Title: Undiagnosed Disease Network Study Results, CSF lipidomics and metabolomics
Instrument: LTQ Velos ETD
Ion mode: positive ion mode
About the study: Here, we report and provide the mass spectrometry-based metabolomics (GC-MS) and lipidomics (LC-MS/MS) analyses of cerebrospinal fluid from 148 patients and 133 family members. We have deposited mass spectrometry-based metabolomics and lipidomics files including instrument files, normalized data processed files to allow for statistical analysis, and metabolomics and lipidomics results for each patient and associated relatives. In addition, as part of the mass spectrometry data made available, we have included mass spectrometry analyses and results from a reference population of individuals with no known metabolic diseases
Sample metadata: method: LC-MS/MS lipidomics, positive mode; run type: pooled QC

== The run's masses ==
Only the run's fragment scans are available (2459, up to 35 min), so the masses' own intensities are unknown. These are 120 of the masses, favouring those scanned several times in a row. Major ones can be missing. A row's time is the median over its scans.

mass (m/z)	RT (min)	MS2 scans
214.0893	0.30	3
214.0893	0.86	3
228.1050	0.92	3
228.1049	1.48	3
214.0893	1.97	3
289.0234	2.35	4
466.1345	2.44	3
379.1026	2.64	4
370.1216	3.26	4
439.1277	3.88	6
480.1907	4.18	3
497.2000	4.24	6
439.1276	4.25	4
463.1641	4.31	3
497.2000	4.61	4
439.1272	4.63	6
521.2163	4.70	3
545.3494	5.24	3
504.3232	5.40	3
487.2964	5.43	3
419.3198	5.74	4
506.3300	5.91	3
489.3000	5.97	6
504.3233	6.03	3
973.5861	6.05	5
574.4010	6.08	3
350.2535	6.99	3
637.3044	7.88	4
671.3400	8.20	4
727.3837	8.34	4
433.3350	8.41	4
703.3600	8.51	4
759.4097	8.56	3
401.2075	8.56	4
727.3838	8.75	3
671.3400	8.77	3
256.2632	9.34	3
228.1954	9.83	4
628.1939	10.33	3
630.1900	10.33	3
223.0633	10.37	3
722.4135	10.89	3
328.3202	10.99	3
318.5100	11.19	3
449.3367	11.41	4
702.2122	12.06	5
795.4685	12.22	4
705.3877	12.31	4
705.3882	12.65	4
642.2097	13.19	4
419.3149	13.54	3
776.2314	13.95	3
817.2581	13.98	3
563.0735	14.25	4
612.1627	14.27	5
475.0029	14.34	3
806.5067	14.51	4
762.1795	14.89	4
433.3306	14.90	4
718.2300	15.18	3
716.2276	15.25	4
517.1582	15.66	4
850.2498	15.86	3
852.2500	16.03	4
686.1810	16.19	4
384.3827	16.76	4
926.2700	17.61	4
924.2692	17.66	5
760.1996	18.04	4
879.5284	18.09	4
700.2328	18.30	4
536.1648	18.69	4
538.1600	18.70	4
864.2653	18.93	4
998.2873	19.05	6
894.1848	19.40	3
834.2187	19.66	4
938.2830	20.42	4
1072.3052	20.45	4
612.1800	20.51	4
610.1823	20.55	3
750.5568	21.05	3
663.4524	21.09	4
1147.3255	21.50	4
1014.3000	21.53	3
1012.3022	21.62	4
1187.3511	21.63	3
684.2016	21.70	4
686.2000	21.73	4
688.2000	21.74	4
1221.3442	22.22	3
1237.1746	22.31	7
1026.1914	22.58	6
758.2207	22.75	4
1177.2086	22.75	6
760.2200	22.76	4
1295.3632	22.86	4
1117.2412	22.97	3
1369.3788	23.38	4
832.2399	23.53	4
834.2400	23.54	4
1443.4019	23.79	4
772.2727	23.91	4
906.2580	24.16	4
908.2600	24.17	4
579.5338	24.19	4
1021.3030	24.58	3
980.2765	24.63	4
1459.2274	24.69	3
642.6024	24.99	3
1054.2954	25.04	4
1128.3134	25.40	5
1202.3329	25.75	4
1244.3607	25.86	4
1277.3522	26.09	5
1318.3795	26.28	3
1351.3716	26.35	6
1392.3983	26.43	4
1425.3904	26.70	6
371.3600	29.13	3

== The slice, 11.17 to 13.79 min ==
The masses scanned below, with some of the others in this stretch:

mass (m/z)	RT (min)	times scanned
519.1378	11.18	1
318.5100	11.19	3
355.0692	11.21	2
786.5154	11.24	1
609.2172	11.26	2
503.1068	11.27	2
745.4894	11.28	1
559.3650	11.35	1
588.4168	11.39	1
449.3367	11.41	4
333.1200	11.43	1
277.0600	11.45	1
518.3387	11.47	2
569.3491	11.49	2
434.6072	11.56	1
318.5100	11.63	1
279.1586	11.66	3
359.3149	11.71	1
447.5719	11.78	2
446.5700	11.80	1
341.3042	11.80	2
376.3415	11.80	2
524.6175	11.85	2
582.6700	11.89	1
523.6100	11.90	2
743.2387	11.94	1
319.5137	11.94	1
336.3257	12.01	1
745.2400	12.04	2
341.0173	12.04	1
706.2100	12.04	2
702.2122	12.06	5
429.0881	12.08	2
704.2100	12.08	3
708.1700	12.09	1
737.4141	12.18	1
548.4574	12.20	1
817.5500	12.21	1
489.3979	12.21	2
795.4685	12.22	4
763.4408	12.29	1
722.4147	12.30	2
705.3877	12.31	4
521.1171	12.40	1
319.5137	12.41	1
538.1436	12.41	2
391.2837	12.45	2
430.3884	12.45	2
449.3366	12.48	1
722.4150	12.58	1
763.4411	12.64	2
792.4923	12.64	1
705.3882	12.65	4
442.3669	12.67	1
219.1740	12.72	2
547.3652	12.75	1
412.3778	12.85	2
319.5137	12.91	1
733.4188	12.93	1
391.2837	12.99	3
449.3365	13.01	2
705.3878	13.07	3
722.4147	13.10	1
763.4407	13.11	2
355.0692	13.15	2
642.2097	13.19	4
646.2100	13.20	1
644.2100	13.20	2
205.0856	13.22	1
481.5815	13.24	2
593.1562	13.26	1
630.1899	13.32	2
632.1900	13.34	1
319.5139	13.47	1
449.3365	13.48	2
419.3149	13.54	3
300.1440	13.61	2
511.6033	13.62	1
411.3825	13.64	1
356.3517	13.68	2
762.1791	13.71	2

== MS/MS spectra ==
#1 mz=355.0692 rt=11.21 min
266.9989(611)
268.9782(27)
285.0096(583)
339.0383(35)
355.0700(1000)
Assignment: Reads as siloxane background ion. Estimated probability 0.95.

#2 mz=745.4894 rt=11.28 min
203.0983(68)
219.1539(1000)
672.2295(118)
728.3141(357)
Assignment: Best ion formula, uncertain: C44H65N4O6+. Another ion of the same compound would help confirm this. Much of the strong signal is not assigned to this ion.

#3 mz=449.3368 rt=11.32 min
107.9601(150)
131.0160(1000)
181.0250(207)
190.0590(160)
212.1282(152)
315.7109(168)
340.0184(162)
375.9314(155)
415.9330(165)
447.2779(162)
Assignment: Best ion formula, uncertain: C26H45N2O4+. This scan alone may not settle the call. Much of the strong signal is not assigned to this ion.

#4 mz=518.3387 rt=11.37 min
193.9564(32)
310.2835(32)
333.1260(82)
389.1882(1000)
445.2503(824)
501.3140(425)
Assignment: Best ion formula, uncertain: C30H49NO4P+. Another ion of the same compound would help confirm this. Estimated probability 0.53.
Annotated peaks:
333.1260 C18H22O4P+
389.1882 C22H30O4P+
445.2503 C26H38O4P+ loss of C4H11N
501.3140 C30H46O4P+ loss of NH3

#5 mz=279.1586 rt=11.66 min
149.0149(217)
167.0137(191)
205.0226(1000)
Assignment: The ion is C16H23O4+. This scan alone may not settle the call. Much of the strong signal is not assigned to this ion.

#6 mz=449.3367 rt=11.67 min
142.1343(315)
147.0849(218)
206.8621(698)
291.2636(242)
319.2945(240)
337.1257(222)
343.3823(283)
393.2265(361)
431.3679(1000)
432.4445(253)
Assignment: Best ion formula, uncertain: C26H45N2O4+. This scan alone may not settle the call.

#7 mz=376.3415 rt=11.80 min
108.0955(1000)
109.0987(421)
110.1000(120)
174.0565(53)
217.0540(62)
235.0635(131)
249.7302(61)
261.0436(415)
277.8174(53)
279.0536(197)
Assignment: Best ion formula, uncertain: C21H46NO4+. Another ion of the same compound would help confirm this. Much of the strong signal is not assigned to this ion.

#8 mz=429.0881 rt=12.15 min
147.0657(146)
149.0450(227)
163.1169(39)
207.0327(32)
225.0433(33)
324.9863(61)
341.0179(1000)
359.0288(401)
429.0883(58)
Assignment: Reads as siloxane background ion. Estimated probability 0.95.

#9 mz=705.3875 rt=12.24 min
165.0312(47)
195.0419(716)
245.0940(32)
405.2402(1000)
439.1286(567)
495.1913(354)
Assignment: Ranked ion formulas (unconfirmed): C35H63O10P2+, score 0.28; C40H59NaO7P+, score 0.10. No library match.

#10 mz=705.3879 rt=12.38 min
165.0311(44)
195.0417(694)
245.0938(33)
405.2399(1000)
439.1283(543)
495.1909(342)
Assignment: Ranked ion formulas (unconfirmed): C35H63O10P2+, score 0.30; C40H59NaO7P+, score 0.10. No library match.

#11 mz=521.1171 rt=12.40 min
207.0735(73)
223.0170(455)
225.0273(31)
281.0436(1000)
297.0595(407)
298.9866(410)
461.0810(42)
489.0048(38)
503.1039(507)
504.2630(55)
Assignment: Formula: undetermined. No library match.

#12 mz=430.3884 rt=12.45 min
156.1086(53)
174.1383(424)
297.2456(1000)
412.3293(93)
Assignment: The ion is C25H52NO4+. This scan alone may not settle the call. Much of the strong signal is not assigned to this ion.

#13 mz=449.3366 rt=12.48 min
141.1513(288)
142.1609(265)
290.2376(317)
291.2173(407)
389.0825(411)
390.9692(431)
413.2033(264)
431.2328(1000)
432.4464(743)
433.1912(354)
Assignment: The ion is C26H45N2O4+. This scan alone may not settle the call. Much of the strong signal is not assigned to this ion.

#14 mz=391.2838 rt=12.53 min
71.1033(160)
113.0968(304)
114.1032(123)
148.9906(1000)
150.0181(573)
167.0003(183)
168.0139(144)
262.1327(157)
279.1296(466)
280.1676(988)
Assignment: Best ion formula, uncertain: C24H39O4+. This scan alone may not settle the call. Much of the strong signal is not assigned to this ion.

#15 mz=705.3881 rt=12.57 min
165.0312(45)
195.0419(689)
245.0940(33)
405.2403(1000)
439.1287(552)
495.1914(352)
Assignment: Ranked ion formulas (unconfirmed): C35H63O10P2+, score 0.27. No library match.

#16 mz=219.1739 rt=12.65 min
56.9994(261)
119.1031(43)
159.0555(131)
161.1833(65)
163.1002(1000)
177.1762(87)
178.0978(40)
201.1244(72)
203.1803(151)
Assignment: Best ion formula, uncertain: C15H23O+. This scan alone may not settle the call. Much of the strong signal is not assigned to this ion.

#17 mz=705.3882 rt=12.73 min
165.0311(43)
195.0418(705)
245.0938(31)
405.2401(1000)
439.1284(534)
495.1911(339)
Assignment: Ranked ion formulas (unconfirmed): C35H63O10P2+, score 0.27; C40H59NaO7P+, score 0.10. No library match.

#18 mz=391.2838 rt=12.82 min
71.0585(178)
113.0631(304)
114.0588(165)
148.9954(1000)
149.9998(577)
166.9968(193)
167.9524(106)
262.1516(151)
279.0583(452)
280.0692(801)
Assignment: Best ion formula, uncertain: C24H39O4+. This scan alone may not settle the call. Much of the strong signal is not assigned to this ion.

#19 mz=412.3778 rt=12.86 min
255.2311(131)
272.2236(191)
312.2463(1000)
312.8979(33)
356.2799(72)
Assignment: The ion is C25H50NO3+. This scan alone may not settle the call. Much of the strong signal is not assigned to this ion.

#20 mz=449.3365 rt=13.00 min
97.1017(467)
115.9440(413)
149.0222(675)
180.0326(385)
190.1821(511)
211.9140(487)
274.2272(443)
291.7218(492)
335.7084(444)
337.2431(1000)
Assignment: Best ion formula, uncertain: C26H45N2O4+. This scan alone may not settle the call.

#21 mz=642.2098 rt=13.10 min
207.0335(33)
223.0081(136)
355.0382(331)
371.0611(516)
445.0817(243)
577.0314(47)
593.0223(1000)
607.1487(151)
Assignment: Reads as siloxane background ion. This scan alone may not settle the call. Estimated probability 0.93.

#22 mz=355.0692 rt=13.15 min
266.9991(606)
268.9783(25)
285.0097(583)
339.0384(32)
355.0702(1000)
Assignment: Reads as siloxane background ion. Estimated probability 0.95.

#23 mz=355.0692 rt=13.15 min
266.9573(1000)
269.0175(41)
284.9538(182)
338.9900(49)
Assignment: Reads as siloxane background ion. This scan alone may not settle the call. Estimated probability 0.93.

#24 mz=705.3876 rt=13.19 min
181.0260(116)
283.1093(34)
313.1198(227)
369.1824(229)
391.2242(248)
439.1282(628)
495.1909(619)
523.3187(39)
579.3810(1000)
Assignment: Ranked ion formulas (unconfirmed): C40H59NaO7P+, score 0.10. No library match.

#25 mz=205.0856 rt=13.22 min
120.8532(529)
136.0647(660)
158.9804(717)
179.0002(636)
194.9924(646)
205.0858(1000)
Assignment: Best ion formula, uncertain: C12H13O3+. This scan alone may not settle the call.

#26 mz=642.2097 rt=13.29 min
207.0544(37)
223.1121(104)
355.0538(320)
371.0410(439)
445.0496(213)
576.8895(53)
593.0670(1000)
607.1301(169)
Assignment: Reads as siloxane background ion. This scan alone may not settle the call. Estimated probability 0.93.

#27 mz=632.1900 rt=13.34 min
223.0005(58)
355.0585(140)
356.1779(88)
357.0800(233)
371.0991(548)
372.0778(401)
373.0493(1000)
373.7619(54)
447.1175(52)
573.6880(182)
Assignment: Reads as siloxane background ion. This scan alone may not settle the call. Estimated probability 0.80.

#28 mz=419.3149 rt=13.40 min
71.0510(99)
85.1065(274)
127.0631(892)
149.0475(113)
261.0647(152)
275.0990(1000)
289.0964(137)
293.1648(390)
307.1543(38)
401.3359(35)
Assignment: The ion is C26H43O4+. This scan alone may not settle the call. Much of the strong signal is not assigned to this ion.

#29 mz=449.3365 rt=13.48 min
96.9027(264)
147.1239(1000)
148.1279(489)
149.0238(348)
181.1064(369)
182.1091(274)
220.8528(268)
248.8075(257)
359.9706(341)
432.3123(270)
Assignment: Best ion formula, uncertain: C26H45N2O4+.

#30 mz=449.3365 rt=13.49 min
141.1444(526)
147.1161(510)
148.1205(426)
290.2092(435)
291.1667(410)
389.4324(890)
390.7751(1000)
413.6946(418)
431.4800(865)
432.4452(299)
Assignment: Best ion formula, uncertain: C26H45N2O4+. This scan alone may not settle the call. Much of the strong signal is not assigned to this ion.

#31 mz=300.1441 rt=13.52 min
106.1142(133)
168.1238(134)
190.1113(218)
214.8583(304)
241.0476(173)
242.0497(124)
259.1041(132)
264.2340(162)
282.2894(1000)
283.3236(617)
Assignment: By mass alone: 168.1238 C7H14N5+. Formula: undetermined. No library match.

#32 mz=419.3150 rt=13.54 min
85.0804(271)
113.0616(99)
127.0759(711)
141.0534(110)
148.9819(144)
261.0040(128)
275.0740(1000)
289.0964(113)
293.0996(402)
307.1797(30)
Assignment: The ion is C26H43O4+. This scan alone may not settle the call. Much of the strong signal is not assigned to this ion.

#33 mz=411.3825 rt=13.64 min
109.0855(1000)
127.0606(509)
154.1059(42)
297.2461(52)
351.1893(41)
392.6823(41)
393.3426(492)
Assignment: The ion is C26H51O3+. This scan alone may not settle the call. Much of the strong signal is not assigned to this ion.

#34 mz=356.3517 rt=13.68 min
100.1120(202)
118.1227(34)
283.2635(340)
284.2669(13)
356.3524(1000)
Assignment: [M+H]+ of C22H45NO2; probably 2-(diethylamino)ethyl hexadecanoate, CCCCCCCCCCCCCCCC(=O)OCCN(CC)CC or a near isomer. Estimated probability 0.75. Likely class: Fatty Acyls.
Annotated peaks:
100.1120 C6H14N+
118.1227 C6H16NO+
283.2635 C18H35O2+ loss of C4H11N
356.3524 C22H46NO2+ precursor

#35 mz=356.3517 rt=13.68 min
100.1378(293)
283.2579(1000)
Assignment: Best ion formula, uncertain: C22H46NO2+. Much of the strong signal is not assigned to this ion.

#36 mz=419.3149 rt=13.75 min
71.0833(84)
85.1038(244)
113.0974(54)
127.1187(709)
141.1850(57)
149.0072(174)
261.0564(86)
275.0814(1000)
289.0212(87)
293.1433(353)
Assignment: The ion is C26H43O4+. This scan alone may not settle the call. Much of the strong signal is not assigned to this ion.

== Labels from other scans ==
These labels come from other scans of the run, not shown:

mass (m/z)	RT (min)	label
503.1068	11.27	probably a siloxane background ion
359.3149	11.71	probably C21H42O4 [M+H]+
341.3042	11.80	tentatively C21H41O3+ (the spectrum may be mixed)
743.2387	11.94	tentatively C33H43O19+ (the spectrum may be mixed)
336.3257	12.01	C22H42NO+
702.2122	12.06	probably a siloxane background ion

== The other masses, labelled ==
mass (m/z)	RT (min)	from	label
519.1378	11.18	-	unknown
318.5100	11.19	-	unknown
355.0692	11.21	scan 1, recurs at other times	probably a siloxane background ion (perhaps background, or a peak's tail)
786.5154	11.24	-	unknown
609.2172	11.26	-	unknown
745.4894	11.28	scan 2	tentatively C44H65N4O6+ (the spectrum may be mixed)
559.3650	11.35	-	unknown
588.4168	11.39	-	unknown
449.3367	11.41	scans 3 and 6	tentatively C26H45N2O4+ (the spectrum may be mixed)
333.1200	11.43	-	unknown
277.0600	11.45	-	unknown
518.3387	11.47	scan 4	tentatively C30H49NO4P+
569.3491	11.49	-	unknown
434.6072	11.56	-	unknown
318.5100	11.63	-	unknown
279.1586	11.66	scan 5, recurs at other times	probably C16H23O4+ (the spectrum may be mixed) (perhaps background, or a peak's tail)
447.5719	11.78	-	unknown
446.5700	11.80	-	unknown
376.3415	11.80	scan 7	tentatively C21H46NO4+ (the spectrum may be mixed)
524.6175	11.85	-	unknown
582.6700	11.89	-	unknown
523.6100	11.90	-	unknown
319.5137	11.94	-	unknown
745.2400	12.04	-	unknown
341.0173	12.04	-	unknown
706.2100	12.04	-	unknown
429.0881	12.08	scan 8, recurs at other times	probably a siloxane background ion (perhaps background, or a peak's tail)
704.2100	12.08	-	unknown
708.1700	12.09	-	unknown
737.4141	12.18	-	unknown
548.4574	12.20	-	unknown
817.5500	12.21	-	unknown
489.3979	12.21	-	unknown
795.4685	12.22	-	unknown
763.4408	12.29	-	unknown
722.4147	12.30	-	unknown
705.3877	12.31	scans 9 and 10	unknown
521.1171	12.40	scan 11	unknown
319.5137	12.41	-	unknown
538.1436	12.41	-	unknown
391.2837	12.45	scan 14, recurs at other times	tentatively C24H39O4+ (the spectrum may be mixed) (perhaps background, or a peak's tail)
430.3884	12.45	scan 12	probably C25H52NO4+ (the spectrum may be mixed)
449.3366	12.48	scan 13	probably C26H45N2O4+ (the spectrum may be mixed)
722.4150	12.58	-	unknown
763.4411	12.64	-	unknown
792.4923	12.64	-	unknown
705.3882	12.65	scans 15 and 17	unknown
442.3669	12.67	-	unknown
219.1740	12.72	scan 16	tentatively C15H23O+ (the spectrum may be mixed)
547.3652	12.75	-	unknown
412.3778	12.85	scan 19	probably C25H50NO3+ (the spectrum may be mixed)
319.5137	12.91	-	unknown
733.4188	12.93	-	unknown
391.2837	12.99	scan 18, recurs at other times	tentatively C24H39O4+ (the spectrum may be mixed) (perhaps background, or a peak's tail)
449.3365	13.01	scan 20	tentatively C26H45N2O4+
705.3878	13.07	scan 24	unknown
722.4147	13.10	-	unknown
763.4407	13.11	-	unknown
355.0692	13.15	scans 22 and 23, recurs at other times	probably a siloxane background ion (perhaps background, or a peak's tail)
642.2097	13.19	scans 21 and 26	probably a siloxane background ion
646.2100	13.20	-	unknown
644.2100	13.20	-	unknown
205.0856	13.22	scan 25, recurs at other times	tentatively C12H13O3+ (perhaps background, or a peak's tail)
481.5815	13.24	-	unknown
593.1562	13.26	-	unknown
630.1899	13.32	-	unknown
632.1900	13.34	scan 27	probably a siloxane background ion
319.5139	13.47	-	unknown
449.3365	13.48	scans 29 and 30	tentatively C26H45N2O4+
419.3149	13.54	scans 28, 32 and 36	probably C26H43O4+ (the spectrum may be mixed)
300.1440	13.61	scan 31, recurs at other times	unknown (perhaps background, or a peak's tail)
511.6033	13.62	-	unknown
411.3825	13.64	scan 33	probably C26H51O3+ (the spectrum may be mixed)
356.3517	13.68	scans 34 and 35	likely 2-(diethylamino)ethyl hexadecanoate or an isomer, C22H45NO2 [M+H]+, usually a lab contaminant
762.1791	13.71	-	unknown